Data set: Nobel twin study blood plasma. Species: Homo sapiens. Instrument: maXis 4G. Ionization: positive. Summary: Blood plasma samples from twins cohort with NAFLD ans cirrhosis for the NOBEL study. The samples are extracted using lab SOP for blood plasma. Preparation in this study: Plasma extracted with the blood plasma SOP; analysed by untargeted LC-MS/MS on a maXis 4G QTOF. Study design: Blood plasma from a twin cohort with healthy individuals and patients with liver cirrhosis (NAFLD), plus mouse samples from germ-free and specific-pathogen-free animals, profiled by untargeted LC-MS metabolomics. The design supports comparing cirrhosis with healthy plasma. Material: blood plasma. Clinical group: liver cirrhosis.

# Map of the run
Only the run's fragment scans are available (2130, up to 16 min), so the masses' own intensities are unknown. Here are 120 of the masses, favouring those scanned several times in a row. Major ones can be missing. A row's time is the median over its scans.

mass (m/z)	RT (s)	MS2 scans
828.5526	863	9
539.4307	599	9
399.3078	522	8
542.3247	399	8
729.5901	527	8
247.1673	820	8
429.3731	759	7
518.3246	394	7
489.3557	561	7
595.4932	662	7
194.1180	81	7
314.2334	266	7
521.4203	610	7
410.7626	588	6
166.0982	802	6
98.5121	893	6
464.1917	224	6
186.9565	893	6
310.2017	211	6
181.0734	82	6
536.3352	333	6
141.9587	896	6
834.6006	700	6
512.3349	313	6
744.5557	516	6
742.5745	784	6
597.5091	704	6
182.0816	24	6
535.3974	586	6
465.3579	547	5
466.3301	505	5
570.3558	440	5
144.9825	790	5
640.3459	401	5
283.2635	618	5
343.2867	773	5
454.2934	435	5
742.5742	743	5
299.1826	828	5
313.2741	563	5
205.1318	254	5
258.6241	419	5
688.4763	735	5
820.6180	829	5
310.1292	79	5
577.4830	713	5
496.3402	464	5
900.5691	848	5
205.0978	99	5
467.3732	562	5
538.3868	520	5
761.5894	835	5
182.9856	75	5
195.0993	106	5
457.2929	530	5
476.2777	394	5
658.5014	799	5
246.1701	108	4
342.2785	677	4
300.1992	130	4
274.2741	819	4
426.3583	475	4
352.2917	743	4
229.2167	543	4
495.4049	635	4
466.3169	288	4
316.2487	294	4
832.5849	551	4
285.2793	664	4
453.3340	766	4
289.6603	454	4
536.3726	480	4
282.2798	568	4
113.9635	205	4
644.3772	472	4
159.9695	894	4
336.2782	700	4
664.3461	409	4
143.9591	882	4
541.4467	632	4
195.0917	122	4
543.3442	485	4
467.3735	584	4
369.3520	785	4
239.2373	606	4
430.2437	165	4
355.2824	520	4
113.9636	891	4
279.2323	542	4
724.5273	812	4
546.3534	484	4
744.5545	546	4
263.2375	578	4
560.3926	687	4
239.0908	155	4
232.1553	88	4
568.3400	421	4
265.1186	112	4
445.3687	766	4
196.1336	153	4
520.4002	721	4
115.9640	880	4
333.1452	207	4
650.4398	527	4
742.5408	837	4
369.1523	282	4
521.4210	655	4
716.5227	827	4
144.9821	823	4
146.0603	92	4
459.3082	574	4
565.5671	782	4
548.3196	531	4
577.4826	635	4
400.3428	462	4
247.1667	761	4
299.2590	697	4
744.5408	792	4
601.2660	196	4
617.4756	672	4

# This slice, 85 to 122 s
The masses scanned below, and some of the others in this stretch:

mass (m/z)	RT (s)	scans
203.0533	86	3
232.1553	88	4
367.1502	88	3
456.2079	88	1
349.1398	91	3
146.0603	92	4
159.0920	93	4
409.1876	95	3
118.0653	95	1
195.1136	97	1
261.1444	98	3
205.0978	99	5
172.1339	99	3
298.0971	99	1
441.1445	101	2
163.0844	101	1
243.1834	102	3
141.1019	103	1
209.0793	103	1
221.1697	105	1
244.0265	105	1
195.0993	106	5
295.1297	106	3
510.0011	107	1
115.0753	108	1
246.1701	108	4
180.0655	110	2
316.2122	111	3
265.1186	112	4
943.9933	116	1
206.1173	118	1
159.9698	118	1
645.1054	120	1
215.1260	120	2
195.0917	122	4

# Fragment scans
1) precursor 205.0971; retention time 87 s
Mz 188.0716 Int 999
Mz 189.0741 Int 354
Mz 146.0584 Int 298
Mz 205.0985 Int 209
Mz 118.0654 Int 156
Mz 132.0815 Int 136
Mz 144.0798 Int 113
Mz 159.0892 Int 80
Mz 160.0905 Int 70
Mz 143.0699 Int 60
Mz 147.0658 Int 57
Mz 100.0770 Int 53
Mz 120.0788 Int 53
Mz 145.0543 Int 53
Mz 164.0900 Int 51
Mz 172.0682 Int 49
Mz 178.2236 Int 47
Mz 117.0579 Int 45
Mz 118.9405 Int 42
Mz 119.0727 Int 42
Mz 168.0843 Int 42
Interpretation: [M+H]+ of C11H12N2O2, probably Tryptophan, NC(Cc1c[nH]c2ccccc12)C(=O)O. Estimated probability 0.87. Class: Indoles and derivatives. A better scan would help confirm this.
Possible structures for C11H12N2O2 [M+H]+ (probability): 0.87 Tryptophan, NC(Cc1c[nH]c2ccccc12)C(=O)O; 0.13 none of these
Assigned peaks: 118.0654: C8H8N+ loss of C3H5NO2; 132.0815: C9H10N+ loss of C2H3NO2; 188.0716: C11H10NO2+ loss of NH3; 205.0985: C11H13N2O2+ (precursor)

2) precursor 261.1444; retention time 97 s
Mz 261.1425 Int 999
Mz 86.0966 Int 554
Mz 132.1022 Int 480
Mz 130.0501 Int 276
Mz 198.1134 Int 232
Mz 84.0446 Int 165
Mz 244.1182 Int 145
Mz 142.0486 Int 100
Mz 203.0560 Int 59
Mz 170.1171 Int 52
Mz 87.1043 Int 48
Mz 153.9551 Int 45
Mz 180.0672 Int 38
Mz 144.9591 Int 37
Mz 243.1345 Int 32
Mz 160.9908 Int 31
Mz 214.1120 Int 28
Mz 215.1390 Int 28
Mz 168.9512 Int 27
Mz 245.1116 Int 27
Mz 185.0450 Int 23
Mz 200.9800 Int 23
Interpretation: Level 2: gamma-Glutamylleucine | C11H20N2O5 | [M+H]+ | CC(C)CC(N=C(O)CCC(N)C(=O)O)C(=O)O A positional isomer or stereoisomer could give the same spectrum. (Organic acids and derivatives > Carboxylic acids and derivatives).
Assigned peaks: 84.0446: C4H6NO+; 86.0966: C5H12N+; 130.0501: C5H8NO3+; 132.1022: C6H14NO2+; 170.1171: C9H16NO2+ loss of C2H5NO3; 198.1134: C10H16NO3+ loss of CH5NO2; 243.1345: C11H19N2O4+ loss of H2O; 244.1182: C11H18NO5+ loss of NH3; 261.1425: C11H21N2O5+ (precursor)

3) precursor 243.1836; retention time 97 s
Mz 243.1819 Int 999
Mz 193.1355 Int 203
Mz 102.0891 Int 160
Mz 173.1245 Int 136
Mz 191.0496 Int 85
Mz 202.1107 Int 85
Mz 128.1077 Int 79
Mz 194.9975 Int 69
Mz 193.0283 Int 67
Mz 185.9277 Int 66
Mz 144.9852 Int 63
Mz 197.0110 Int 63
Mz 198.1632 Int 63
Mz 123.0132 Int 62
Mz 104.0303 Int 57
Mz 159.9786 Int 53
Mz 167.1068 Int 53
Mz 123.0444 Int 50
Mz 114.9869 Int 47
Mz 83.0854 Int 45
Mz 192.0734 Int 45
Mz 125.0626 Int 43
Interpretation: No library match. No confident formula. By mass alone: 128.1077 C7H14NO+, 83.0854 C6H11+.

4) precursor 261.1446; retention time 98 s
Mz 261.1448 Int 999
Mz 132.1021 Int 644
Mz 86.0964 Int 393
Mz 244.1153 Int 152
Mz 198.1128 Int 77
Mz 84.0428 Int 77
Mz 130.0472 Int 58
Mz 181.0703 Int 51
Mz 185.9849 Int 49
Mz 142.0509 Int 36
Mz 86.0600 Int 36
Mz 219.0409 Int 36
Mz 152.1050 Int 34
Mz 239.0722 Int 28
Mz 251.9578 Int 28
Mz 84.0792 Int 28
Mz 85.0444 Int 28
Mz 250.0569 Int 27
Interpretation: Tentatively gamma-Glutamylleucine, CC(C)CC(NC(=O)CCC(N)C(=O)O)C(=O)O or a related isomer (C11H20N2O5, [M+H]+). Estimated probability 0.54. Class: Carboxylic acids and derivatives. A better scan would help confirm this.
Possible structures for C11H20N2O5 [M+H]+ (probability): 0.39 gamma-Glutamylleucine, CC(C)CC(NC(=O)CCC(N)C(=O)O)C(=O)O; 0.21 gamma-Glu-Ile, CCC(C)C(NC(=O)CCC(N)C(=O)O)C(=O)O; 0.06 2-[[(4S)-4-amino-4-carboxybutanoyl]amino]hexanoic acid, CCCCC(NC(=O)CCC(N)C(=O)O)C(=O)O; 0.34 none of these
Assigned peaks: 86.0600: C4H8NO+; 86.0964: C5H12N+; 132.1021: C6H14NO2+; 142.0509: C6H8NO3+; 198.1128: C10H16NO3+ loss of CH5NO2; 261.1448: C11H21N2O5+ (precursor)

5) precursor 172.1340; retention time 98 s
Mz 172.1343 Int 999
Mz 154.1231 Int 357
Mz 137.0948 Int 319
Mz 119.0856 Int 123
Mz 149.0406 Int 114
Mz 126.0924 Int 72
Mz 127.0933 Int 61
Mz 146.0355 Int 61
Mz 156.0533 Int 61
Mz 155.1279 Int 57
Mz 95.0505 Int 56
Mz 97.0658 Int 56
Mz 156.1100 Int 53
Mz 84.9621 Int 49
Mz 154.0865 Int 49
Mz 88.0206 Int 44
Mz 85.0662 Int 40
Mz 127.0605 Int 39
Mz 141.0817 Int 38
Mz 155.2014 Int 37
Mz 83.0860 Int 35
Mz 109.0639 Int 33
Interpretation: Likely formula C9H17NO2 ([M+H]+, ion C9H18NO2+).

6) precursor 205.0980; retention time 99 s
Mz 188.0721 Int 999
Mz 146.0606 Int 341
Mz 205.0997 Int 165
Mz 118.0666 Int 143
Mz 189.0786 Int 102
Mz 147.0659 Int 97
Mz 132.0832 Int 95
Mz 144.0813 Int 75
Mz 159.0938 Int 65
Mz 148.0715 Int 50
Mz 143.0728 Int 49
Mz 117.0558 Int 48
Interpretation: The ion is C11H13N2O2+. A better scan would help confirm this.

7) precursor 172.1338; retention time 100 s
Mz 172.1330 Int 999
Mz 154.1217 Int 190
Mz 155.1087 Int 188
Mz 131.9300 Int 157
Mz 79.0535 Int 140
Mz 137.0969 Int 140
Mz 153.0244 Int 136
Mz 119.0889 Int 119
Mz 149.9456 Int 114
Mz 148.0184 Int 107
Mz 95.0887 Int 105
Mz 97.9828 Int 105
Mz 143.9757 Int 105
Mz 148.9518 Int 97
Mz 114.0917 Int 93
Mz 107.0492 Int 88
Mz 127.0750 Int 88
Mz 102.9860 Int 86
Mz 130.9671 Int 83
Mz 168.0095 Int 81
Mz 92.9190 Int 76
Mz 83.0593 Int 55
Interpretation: Likely formula C9H17NO2 ([M+H]+, ion C9H18NO2+).

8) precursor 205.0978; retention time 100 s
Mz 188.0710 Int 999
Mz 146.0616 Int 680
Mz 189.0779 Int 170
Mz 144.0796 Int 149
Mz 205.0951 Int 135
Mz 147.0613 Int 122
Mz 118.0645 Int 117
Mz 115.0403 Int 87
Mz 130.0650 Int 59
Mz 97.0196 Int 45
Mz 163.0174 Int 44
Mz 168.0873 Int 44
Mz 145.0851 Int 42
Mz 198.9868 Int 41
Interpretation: The ion is C11H13N2O2+. A better scan would help confirm this. Estimated probability 0.98.
Possible structures for C11H12N2O2 [M+H]+ (probability): 0.32 Tryptophan, NC(Cc1c[nH]c2ccccc12)C(=O)O; 0.08 2-(1H-indol-3-ylmethylamino)acetic acid, O=C(O)CNCc1c[nH]c2ccccc12; 0.60 none of these
Assigned peaks: 118.0645: C8H8N+ loss of C3H5NO2; 130.0650: C9H8N+ loss of C2H5NO2; 188.0710: C11H10NO2+ loss of NH3; 189.0779: C11H11NO2+•; 205.0951: C11H13N2O2+ (precursor)

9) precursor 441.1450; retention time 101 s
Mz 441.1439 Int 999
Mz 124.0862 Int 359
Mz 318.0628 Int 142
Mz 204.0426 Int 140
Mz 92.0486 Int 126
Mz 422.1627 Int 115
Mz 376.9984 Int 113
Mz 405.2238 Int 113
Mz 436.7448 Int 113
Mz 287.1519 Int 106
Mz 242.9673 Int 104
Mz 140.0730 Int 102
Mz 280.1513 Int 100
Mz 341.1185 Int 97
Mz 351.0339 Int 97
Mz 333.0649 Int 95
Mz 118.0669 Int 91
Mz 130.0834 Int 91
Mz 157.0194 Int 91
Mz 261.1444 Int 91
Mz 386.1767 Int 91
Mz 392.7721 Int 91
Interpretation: Likely formula C18H24N4O7S ([M+H]+, ion C18H25N4O7S+). Estimated probability 0.74.
Possible structures for C18H24N4O7S [M+H]+ (probability): 0.39 Cc1cc(C)nc(NS(=O)(=O)c2ccc(NC3OC(CO)C(O)C(O)C3O)cc2)n1; 0.61 none of these
Assigned peaks: 92.0486: C6H6N+; 124.0862: C6H10N3+; 157.0194: C6H7NO2S+•; 261.1444: C11H21N2O5+; 333.0649: C16H15NO5S+•; 341.1185: C15H21N2O5S+; 441.1439: C18H25N4O7S+ (precursor)

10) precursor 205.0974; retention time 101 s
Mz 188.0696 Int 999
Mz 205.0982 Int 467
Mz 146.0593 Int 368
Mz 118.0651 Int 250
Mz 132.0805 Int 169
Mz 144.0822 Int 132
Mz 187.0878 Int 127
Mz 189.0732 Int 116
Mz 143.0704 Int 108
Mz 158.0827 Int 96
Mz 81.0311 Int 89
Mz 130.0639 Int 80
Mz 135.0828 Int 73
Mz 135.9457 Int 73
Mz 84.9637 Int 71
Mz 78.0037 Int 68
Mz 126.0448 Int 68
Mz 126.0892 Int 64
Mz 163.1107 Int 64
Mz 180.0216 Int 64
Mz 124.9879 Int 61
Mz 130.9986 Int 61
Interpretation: Likely formula C11H12N2O2 ([M+H]+, ion C11H13N2O2+).

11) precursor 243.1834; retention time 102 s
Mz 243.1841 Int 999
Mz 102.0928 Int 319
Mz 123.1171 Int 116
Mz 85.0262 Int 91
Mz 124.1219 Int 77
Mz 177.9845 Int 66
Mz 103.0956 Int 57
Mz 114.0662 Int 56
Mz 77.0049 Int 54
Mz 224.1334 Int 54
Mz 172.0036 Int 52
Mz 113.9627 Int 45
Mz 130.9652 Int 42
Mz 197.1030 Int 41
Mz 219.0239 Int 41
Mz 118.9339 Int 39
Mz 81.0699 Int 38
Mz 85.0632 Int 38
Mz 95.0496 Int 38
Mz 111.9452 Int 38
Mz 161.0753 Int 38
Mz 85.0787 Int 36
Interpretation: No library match. No confident formula. By mass alone: 123.1171 C9H15+, 114.0662 C4H8N3O+, 81.0699 C6H9+.

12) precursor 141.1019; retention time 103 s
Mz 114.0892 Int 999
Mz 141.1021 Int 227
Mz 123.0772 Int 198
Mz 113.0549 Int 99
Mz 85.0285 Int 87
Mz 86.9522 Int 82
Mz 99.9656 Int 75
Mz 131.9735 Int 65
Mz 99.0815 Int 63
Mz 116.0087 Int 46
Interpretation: Tentative composition C7H13N2O+. A better scan would help confirm this. Some main peaks are unassigned, so the spectrum may be mixed.

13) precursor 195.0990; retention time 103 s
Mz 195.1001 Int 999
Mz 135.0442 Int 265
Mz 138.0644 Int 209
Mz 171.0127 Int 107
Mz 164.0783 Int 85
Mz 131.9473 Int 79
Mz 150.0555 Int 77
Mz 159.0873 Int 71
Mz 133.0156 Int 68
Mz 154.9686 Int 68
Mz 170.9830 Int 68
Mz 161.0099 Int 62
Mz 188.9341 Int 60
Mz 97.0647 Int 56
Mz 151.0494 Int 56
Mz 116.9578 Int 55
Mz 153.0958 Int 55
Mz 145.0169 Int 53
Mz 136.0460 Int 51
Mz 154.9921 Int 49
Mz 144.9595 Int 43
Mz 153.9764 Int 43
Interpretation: Tentative composition C9H16NaO3+. A better scan would help confirm this.

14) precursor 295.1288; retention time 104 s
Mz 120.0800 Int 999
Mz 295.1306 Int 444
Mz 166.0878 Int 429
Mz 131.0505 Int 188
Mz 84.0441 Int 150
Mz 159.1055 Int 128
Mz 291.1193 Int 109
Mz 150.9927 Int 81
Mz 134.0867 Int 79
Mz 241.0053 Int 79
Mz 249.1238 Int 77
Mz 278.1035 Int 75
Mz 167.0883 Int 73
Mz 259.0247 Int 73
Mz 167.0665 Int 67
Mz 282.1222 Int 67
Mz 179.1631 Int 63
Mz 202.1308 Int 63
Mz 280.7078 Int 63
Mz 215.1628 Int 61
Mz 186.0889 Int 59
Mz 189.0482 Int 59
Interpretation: [M+H]+ of C14H18N2O5; best candidate, uncertain: Glutamylphenylalanine, NC(CCC(=O)NC(Cc1ccccc1)C(=O)O)C(=O)O. Estimated probability 0.56. Class: Carboxylic acids and derivatives.
Possible structures for C14H18N2O5 [M+H]+ (probability): 0.56 Glutamylphenylalanine, NC(CCC(=O)NC(Cc1ccccc1)C(=O)O)C(=O)O; 0.44 none of these
Assigned peaks: 84.0441: C4H6NO+; 120.0800: C8H10N+; 167.0665: C4H11N2O5+; 249.1238: C13H17N2O3+ loss of CH2O2; 278.1035: C14H16NO5+ loss of NH3; 295.1306: C14H19N2O5+ (precursor)

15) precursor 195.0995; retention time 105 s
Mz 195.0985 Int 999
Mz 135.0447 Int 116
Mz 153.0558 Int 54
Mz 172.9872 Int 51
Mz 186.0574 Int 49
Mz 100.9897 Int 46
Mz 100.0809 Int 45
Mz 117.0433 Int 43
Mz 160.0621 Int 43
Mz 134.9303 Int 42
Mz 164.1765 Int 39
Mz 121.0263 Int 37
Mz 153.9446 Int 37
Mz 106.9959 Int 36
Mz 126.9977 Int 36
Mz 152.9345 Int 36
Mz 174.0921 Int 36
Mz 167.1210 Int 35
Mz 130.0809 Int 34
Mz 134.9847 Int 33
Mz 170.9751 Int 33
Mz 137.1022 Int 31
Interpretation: Tentative composition C9H16NaO3+. A better scan would help confirm this.

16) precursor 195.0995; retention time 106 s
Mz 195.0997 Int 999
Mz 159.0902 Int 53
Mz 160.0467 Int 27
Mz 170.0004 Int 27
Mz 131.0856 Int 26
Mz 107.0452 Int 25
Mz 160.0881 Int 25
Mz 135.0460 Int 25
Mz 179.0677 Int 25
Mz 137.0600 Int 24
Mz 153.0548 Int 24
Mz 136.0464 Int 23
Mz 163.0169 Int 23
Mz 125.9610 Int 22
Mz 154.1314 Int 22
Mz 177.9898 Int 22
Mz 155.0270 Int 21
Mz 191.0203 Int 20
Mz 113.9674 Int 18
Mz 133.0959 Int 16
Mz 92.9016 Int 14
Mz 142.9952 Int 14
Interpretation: Tentative composition C9H16NaO3+. A better scan would help confirm this.

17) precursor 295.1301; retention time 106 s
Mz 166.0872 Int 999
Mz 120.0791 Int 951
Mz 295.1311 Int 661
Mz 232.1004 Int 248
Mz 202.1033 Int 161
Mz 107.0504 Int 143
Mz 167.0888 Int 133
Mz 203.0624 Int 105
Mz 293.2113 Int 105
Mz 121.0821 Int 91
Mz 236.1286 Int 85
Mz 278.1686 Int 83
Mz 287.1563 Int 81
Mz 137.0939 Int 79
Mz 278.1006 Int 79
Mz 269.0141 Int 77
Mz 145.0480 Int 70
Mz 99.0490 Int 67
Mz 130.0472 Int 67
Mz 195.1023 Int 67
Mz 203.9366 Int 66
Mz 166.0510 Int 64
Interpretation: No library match. No confident formula. Losses from the precursor: C5H7NO3 to 166.0872. By mass alone: 166.0872 C9H12NO2+.

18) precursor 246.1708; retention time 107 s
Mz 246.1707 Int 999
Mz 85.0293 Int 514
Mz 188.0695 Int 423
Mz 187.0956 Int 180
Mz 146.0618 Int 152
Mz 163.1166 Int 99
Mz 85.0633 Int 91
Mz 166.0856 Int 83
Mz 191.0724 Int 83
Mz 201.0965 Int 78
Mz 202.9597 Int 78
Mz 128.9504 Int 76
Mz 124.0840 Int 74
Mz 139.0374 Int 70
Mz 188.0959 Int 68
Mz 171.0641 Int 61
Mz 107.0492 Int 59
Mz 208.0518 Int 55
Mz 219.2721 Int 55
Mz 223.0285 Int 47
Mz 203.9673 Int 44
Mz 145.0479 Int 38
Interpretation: Tentative composition C12H24NO4+.

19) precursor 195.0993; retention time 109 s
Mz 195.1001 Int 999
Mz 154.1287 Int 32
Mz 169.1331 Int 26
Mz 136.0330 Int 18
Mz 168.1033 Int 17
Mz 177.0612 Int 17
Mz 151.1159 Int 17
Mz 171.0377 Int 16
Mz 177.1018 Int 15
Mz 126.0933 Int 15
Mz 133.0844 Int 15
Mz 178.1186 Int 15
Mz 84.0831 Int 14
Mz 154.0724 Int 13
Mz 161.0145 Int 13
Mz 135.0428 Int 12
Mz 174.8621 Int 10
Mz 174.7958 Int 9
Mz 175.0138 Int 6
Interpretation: Tentative composition C9H16NaO3+. A better scan would help confirm this.

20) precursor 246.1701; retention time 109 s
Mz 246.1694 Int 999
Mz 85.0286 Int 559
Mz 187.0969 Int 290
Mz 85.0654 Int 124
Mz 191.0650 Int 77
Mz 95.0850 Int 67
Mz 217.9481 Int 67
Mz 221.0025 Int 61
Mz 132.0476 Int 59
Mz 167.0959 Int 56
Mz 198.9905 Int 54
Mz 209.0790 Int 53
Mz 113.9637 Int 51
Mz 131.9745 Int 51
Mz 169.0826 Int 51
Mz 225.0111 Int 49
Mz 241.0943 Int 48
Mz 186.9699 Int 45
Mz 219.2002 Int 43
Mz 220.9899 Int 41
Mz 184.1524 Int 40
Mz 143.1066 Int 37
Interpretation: The ion is C12H24NO4+. Estimated probability 0.99.
Assigned peaks: 85.0286: C4H5O2+; 85.0654: C5H9O+; 95.0850: C7H11+; 143.1066: C8H15O2+; 187.0969: C9H15O4+ loss of C3H9N; 246.1694: C12H24NO4+ (precursor)

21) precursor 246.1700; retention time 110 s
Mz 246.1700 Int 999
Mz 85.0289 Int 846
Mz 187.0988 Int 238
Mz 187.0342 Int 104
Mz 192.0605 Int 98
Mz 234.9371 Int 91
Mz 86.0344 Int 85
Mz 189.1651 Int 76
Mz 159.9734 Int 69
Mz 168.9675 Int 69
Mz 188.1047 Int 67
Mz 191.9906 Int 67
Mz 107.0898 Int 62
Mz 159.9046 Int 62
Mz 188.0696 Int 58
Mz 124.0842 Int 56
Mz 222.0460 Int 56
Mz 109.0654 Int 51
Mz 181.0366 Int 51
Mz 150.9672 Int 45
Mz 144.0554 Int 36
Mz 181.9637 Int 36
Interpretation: The ion is C12H24NO4+. Estimated probability 0.97.
Assigned peaks: 85.0289: C4H5O2+; 109.0654: C7H9O+; 246.1700: C12H24NO4+ (precursor)

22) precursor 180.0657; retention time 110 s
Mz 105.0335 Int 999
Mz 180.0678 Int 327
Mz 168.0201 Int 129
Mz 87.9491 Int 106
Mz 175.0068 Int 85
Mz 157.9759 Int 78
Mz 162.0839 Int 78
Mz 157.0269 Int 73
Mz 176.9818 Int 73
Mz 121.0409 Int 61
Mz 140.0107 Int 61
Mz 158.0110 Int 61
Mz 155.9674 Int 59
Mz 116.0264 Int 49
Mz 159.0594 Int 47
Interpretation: The ion is C9H10NO3+. Estimated probability 0.92.
Assigned peaks: 105.0335: C7H5O+ loss of C2H5NO2

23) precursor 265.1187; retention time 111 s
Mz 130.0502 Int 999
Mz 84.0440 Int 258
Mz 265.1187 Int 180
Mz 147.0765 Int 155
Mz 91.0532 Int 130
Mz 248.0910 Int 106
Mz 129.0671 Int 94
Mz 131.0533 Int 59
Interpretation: [M+H]+, C13H16N2O4, NC(=O)CCC(NC(=O)Cc1ccccc1)C(=O)O, Phenylacetylglutamine [level 2]. (Organic acids and derivatives > Carboxylic acids and derivatives).
Assigned peaks: 84.0440: C4H6NO+; 130.0502: C5H8NO3+; 147.0765: C5H11N2O3+; 248.0910: C13H14NO4+ loss of NH3; 265.1187: C13H17N2O4+ (precursor)

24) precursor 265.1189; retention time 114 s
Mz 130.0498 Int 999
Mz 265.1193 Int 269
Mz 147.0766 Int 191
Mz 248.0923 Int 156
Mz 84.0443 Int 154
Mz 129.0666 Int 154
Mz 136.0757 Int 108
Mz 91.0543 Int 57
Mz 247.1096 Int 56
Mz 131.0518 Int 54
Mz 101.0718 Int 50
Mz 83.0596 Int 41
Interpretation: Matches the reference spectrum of Phenylacetylglutamine. Formula C13H16N2O4, ion [M+H]+, structure NC(=O)CCC(NC(=O)Cc1ccccc1)C(=O)O. Belongs to Carboxylic acids and derivatives.
Assigned peaks: 83.0596: C4H7N2+; 84.0443: C4H6NO+; 91.0543: C7H7+ benzyl/tropylium; 101.0718: C4H9N2O+; 129.0666: C5H9N2O2+; 130.0498: C5H8NO3+; 136.0757: C8H10NO+; 147.0766: C5H11N2O3+; 248.0923: C13H14NO4+ loss of NH3; 265.1193: C13H17N2O4+ (precursor)

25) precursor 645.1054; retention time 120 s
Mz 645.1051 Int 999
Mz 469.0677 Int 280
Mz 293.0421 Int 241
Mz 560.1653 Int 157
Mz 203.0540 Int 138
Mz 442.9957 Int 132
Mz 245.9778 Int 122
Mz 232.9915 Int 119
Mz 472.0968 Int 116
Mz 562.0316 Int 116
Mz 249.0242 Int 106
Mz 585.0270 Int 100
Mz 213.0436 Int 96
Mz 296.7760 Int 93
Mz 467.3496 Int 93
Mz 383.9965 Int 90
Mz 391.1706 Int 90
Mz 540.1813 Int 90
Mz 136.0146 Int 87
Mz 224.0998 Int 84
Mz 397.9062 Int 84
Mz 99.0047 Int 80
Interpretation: Tentative composition C24H26N6NaO10S2+. This ion alone may not settle the call. Estimated probability 0.55.
Assigned peaks: 99.0047: C2H4NaO3+; 645.1051: C24H26N6NaO10S2+ (precursor)

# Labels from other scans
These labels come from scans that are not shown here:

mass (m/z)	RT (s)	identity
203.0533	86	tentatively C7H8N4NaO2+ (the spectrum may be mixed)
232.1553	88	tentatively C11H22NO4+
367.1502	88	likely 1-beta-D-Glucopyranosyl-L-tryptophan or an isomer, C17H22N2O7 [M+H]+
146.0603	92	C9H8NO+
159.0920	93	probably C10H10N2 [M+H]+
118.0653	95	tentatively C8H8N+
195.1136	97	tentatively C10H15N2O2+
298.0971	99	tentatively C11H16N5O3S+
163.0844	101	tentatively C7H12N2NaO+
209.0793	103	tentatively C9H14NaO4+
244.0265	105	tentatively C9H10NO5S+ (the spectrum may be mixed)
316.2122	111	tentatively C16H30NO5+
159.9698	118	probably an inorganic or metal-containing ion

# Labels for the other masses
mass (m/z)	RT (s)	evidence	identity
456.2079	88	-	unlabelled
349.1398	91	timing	probably [M+H-H2O]+ of the molecule that gives 367.1502 (likely 1-beta-D-Glucopyranosyl-L-tryptophan or an isomer)
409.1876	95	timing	probably [2M+H]+ of the molecule that gives 205.0978 (likely Tryptophan)
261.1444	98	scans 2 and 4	putatively gamma-Glutamylleucine or an isomer, C11H20N2O5 [M+H]+
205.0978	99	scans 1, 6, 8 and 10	likely Tryptophan, C11H12N2O2 [M+H]+
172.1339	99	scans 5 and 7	probably C9H17NO2 [M+H]+
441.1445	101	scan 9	probably C18H24N4O7S [M+H]+
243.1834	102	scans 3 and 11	unlabelled
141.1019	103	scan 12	tentatively C7H13N2O+ (the spectrum may be mixed)
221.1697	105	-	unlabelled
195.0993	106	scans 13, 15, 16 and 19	tentatively C9H16NaO3+
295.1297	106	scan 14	tentatively Glutamylphenylalanine, C14H18N2O5 [M+H]+
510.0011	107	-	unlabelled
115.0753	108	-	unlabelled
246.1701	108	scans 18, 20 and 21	tentatively C12H24NO4+
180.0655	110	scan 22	C9H10NO3+
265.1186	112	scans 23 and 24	putatively Phenylacetylglutamine, C13H16N2O4 [M+H]+
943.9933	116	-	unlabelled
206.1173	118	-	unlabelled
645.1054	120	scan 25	tentatively C24H26N6NaO10S2+
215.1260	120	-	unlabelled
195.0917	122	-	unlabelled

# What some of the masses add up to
- At 88 s, 2 masses probably come from one molecule, likely 1-beta-D-Glucopyranosyl-L-tryptophan or an isomer (C17H22N2O7): 367.1502 [M+H]+ and 349.1398 [M+H-H2O]+.
- At 99 s, 2 masses probably come from one molecule, likely Tryptophan (C11H12N2O2): 205.0978 [M+H]+ and 409.1876 [2M+H]+.